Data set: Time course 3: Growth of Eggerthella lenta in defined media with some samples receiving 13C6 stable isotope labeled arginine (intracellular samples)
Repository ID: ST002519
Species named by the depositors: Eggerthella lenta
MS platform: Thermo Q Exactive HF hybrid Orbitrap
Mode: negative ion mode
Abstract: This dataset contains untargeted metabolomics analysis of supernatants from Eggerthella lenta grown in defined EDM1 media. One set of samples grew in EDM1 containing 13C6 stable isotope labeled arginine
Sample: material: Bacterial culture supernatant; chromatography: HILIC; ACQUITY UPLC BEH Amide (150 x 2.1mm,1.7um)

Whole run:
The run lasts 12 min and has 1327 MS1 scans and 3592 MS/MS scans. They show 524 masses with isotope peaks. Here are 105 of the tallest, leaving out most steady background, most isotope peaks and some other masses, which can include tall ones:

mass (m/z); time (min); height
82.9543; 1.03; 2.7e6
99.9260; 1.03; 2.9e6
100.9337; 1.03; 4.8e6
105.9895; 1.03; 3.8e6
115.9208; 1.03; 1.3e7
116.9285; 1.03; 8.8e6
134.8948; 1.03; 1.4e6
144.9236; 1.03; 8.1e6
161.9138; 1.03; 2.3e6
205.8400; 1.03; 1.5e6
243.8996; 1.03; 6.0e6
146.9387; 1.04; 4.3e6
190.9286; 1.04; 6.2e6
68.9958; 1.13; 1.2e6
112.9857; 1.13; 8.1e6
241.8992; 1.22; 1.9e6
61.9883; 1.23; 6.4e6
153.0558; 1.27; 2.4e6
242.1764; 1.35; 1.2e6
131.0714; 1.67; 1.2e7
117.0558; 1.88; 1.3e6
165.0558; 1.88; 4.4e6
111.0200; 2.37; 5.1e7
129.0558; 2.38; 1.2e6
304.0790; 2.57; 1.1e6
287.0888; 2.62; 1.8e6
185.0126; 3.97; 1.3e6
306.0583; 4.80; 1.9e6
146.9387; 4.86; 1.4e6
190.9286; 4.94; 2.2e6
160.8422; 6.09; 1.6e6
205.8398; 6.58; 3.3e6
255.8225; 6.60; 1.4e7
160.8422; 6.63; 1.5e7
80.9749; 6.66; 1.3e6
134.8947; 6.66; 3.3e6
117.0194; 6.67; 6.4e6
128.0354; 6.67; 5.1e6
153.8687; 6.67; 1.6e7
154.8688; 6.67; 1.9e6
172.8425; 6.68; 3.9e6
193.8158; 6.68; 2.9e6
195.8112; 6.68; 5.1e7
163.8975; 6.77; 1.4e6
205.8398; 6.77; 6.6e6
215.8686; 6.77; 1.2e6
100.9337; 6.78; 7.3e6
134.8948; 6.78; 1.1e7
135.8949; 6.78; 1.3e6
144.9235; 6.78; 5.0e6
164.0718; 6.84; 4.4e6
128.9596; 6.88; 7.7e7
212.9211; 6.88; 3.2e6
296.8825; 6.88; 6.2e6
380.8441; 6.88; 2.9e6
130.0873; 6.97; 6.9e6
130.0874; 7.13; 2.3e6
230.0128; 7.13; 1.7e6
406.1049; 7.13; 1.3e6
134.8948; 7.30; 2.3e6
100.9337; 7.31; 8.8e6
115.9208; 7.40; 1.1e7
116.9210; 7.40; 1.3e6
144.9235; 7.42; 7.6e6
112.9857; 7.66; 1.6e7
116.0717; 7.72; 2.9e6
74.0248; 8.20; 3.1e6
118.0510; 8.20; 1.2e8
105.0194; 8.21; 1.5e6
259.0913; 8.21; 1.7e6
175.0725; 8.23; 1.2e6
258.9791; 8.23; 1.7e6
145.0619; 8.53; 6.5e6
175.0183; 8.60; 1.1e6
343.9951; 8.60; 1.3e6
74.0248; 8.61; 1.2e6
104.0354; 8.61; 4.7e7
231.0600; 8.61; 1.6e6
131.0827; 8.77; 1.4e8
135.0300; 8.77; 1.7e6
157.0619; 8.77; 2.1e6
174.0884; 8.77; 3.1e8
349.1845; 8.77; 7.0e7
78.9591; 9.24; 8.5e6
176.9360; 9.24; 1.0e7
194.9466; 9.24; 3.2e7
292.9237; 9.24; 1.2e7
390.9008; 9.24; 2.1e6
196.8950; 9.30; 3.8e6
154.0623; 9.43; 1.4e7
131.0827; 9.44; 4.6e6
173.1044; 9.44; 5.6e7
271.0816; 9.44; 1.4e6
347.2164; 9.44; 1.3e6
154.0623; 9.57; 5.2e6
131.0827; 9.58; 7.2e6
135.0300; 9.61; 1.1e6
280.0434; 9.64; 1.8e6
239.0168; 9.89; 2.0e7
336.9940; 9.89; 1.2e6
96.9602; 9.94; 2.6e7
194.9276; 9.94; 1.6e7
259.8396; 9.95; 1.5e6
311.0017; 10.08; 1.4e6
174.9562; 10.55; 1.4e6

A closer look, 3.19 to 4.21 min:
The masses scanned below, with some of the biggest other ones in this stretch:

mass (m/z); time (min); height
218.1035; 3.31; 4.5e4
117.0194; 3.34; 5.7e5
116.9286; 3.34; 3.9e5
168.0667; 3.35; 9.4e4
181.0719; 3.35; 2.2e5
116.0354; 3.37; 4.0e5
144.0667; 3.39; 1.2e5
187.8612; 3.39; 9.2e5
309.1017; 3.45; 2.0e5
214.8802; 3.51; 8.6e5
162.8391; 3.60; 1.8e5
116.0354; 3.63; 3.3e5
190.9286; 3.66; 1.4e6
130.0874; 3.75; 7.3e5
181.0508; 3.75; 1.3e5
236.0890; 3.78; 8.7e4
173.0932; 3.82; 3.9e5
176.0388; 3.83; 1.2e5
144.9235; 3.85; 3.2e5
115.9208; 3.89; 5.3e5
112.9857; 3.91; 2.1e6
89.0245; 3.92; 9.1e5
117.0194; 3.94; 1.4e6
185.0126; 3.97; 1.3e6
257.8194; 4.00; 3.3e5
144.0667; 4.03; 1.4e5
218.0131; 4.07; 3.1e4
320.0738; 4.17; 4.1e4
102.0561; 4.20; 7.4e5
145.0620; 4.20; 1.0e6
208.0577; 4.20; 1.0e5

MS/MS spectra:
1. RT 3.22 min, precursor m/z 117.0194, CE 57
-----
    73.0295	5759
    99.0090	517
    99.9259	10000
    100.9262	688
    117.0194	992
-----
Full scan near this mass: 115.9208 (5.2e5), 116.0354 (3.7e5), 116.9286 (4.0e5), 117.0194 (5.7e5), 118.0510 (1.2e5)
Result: [M-H]- of C4H6O4, probably Succinic acid, O=C(O)CCC(=O)O.

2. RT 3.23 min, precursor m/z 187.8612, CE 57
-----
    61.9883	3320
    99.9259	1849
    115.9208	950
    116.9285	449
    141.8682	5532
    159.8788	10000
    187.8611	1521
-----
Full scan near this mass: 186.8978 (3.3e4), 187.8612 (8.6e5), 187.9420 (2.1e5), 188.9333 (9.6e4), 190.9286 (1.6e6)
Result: Reads as inorganic or metal-containing ion. Estimated probability 0.80.

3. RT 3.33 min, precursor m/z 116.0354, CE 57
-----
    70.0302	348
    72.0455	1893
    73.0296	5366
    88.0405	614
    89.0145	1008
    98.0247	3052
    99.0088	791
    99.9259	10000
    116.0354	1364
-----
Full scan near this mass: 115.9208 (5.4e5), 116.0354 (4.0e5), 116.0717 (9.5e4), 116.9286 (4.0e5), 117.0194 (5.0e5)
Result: Ion formula C4H6NO3-; adduct and structure open. The spectrum may be mixed.

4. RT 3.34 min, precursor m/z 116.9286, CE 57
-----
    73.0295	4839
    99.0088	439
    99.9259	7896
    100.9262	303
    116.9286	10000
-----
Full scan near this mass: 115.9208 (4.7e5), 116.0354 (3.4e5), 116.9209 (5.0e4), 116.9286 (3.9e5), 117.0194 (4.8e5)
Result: No annotation. The spectrum may be mixed.

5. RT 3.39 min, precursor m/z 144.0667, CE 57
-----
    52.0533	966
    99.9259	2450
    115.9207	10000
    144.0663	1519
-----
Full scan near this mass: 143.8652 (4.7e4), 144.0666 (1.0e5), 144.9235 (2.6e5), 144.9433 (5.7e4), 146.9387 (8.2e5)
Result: Ion formula probably C6H10NO3-. Much of the strong signal is not assigned to this ion.

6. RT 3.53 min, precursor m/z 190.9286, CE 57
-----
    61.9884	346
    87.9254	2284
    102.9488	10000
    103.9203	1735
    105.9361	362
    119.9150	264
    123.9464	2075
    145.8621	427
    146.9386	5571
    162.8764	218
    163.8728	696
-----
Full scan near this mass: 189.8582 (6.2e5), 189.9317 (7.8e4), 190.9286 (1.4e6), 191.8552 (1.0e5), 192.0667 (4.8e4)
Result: Reads as inorganic or metal-containing ion. Estimated probability 0.80.

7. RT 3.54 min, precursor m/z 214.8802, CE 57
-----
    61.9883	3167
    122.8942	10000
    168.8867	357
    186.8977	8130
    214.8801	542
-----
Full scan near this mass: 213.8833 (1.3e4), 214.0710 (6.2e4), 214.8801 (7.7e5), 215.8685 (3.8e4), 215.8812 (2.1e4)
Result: Reads as inorganic or metal-containing ion. Estimated probability 0.80.

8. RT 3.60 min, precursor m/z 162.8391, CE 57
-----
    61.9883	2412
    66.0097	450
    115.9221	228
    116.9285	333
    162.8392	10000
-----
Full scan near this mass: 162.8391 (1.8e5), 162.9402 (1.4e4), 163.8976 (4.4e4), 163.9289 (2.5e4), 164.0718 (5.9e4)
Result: Reads as inorganic or metal-containing ion. This scan alone may not settle the call. Estimated probability 0.78.

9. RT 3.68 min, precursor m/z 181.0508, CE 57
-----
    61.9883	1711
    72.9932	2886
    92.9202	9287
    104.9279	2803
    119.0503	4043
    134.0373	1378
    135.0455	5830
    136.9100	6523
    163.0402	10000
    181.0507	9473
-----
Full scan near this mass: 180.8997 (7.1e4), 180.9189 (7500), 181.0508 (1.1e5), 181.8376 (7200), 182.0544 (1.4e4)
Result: Ion formula C9H9O4-; adduct and structure open. Estimated probability 1.00. Likely class: Phenylpropanoic acids.
Peaks:
  m/z 181.0507 C9H9O4- (precursor)
  m/z 163.0402 C9H7O3- (H2O lost)
  m/z 135.0455 C8H7O2- (CH2O2 lost)
  m/z 134.0373 C8H6O2-•
  m/z 119.0503 C8H7O- (CH2O3 lost)
  m/z 72.9932 C2HO3- (C7H8O lost)

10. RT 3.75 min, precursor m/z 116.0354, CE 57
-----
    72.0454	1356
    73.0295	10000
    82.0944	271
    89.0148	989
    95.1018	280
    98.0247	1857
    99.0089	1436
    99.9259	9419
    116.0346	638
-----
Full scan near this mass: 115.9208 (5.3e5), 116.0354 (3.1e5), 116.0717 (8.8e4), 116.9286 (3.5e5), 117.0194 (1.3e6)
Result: Ion formula C4H6NO3-; adduct and structure open. Estimated probability 1.00.
Peaks:
  m/z 116.0346 C4H6NO3- (precursor)
  m/z 99.0089 C4H3O3- (NH3 lost)
  m/z 98.0247 C4H4NO2- (H2O lost)
  m/z 73.0295 C3H5O2- (HNCO lost)
  m/z 72.0454 C3H6NO- (CO2 lost)

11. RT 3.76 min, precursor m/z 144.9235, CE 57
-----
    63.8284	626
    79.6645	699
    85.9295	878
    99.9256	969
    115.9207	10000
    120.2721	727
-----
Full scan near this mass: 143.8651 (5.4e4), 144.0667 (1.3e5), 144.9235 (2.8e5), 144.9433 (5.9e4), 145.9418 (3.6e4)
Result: Reads as inorganic or metal-containing ion. Estimated probability 0.80.

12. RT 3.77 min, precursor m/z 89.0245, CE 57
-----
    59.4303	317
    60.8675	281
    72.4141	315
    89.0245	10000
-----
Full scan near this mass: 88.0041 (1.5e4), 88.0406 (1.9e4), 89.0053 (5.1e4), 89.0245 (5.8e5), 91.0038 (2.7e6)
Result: Ion formula C3H5O3-; adduct and structure open. This scan alone may not settle the call.

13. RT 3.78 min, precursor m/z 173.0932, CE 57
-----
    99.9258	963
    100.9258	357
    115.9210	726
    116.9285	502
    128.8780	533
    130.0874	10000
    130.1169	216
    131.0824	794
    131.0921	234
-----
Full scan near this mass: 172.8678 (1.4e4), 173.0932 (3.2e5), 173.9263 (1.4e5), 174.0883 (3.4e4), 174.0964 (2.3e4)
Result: Ion formula probably C7H13N2O3-. The call may need more than this one scan. Estimated probability 0.81.
Candidates for C7H14N2O3 [M-H]-, with the chance of each:
  39% N-Alpha-Acetyl-Ornithine, CC(=O)NC(CCCN)C(=O)O
  61% not listed
Peaks:
  m/z 131.0824 C5H11N2O2- (C2H2O lost)
  m/z 130.0874 C6H12NO2- (HNCO lost)

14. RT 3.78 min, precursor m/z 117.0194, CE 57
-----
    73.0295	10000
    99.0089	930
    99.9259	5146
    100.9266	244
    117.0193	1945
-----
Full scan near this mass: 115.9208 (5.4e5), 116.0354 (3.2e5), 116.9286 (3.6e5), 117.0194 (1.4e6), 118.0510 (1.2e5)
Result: [M-H]- of C4H6O4, probably Succinic acid, O=C(O)CCC(=O)O. Estimated probability 0.75.
Candidates for C4H6O4 [M-H]-, with the chance of each:
  75% Succinic acid, O=C(O)CCC(=O)O
  25% not listed
Peaks:
  m/z 117.0193 C4H5O4- (precursor)
  m/z 99.0089 C4H3O3- (H2O lost)
  m/z 73.0295 C3H5O2- (CO2 lost)

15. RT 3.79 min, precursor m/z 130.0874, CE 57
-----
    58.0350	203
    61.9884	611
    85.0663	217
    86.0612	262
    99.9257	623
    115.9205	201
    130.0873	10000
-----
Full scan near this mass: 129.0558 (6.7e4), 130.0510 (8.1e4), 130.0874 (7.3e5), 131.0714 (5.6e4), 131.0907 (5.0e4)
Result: Ion formula probably C6H12NO2-.

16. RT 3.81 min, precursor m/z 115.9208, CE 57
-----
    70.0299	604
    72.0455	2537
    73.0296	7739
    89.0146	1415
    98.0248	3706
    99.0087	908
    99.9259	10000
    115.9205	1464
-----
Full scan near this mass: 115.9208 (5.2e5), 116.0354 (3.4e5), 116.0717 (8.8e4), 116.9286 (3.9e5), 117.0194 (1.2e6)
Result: Not annotated.

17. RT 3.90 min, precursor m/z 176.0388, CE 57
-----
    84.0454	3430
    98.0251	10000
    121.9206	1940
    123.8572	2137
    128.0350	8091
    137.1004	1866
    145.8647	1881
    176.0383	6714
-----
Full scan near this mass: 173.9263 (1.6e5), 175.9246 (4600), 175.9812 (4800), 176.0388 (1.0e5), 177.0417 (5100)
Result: [M-H]- of C6H11NO3S, probably N-formyl-l-methionine, CSCCC(NC=O)C(=O)O. Estimated probability 0.72.
Candidates for C6H11NO3S [M-H]-, with the chance of each:
  72% N-formyl-l-methionine, CSCCC(NC=O)C(=O)O
  28% not listed
Peaks:
  m/z 176.0383 C6H10NO3S- (precursor)
  m/z 128.0350 C5H6NO3- (CH4S lost)
  m/z 98.0251 C4H4NO2- (C2H6OS lost)
  m/z 84.0454 C4H6NO- (C2H4O2S lost)

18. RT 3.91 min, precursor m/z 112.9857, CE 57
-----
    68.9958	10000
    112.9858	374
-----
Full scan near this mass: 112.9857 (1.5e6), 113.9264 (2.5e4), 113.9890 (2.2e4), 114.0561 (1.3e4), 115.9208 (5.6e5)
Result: Tentatively Trifluoroacetic acid, O=C(O)C(F)(F)F (C2HF3O2, [M-H]-). Estimated probability 0.55. Likely class: Carboxylic acids and derivatives. This scan alone may not settle the call.
Candidates for C2HF3O2 [M-H]-, with the chance of each:
  55% Trifluoroacetic acid, O=C(O)C(F)(F)F
  6% 2,2-difluoro-2-hydroxyacetyl fluoride, O=C(F)C(O)(F)F
  3% difluoromethyl carbonofluoridate, O=C(F)OC(F)F
  36% not listed
Peaks:
  m/z 112.9858 C2F3O2- (precursor)
  m/z 68.9958 CF3- (CO2 lost)

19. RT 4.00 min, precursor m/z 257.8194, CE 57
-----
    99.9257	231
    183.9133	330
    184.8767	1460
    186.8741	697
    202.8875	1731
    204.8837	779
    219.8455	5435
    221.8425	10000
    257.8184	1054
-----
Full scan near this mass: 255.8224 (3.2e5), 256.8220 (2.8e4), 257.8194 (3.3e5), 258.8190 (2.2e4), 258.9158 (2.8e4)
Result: Reads as inorganic or metal-containing ion. Estimated probability 0.80.

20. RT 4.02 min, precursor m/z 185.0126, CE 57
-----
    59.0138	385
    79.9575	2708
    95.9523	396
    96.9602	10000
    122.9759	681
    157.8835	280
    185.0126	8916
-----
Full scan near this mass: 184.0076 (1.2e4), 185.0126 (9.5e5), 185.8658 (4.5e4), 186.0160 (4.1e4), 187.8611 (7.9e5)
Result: Ion C4H9O6S-, likely [M-H]- of C4H10O6S; structure open. Estimated probability 1.00. Likely class: Organic sulfuric acids and derivatives.
Candidates for C4H10O6S [M-H]-, with the chance of each:
  20% 2-(2-hydroxyethoxy)ethyl hydrogen sulfate, O=S(=O)(O)OCCOCCO (in silico)
  80% not listed
Peaks:
  m/z 185.0126 C4H9O6S- (precursor)
  m/z 122.9759 C2H3O4S- (C2H6O2 lost)
  m/z 96.9602 HO4S- (C4H8O2 lost)

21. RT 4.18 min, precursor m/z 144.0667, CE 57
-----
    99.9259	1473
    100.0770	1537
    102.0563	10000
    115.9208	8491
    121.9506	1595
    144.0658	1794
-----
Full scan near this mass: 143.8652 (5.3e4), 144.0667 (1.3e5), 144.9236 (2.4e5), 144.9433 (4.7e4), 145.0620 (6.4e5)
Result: Ion C6H10NO3-, likely [M-H]- of C6H11NO3; structure open.

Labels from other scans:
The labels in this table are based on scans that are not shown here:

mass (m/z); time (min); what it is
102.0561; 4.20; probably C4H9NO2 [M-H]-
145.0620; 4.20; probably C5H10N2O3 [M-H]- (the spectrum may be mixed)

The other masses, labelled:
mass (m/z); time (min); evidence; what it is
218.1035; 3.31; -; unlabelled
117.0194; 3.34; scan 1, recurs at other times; likely Succinic acid, C4H6O4 [M-H]- (perhaps background, or a peak's tail)
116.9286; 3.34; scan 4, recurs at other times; unlabelled (perhaps background, or a peak's tail)
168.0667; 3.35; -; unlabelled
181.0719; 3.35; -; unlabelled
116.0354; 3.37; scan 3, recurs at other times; probably C4H6NO3- (the spectrum may be mixed) (perhaps background, or a peak's tail)
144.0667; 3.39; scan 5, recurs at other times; tentatively C6H10NO3- (the spectrum may be mixed) (perhaps background, or a peak's tail)
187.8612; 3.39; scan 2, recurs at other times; probably an inorganic or metal-containing ion (perhaps background, or a peak's tail)
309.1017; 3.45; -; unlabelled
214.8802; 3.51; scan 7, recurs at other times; probably an inorganic or metal-containing ion (perhaps background, or a peak's tail)
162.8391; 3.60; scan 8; probably an inorganic or metal-containing ion
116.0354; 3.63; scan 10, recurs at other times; C4H6NO3- (perhaps background, or a peak's tail)
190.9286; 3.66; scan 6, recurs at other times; probably an inorganic or metal-containing ion (perhaps background, or a peak's tail)
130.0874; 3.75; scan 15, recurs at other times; tentatively C6H12NO2- (perhaps background, or a peak's tail)
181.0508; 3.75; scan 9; C9H9O4-
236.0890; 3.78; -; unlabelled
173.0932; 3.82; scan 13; tentatively C7H13N2O3-
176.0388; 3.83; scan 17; likely N-formyl-l-methionine, C6H11NO3S [M-H]-
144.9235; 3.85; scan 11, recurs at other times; probably an inorganic or metal-containing ion (perhaps background, or a peak's tail)
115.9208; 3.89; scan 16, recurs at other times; unlabelled (perhaps background, or a peak's tail)
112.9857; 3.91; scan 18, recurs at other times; tentatively Trifluoroacetic acid, C2HF3O2 [M-H]-, usually a lab contaminant (perhaps background, or a peak's tail)
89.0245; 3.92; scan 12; probably C3H5O3-
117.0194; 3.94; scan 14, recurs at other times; likely Succinic acid, C4H6O4 [M-H]- (perhaps background, or a peak's tail)
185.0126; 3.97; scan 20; probably C4H10O6S [M-H]-
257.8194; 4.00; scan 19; probably an inorganic or metal-containing ion
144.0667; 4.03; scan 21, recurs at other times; probably C6H11NO3 [M-H]- (perhaps background, or a peak's tail)
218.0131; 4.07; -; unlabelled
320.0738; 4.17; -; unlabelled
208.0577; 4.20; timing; probably [M+NO3]- of the molecule that gives 145.0620 (C5H10N2O3)

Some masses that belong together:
- At 4.20 min, 2 masses probably come from one molecule, C5H10N2O3: 145.0620 [M-H]- and 208.0577 [M+NO3]-.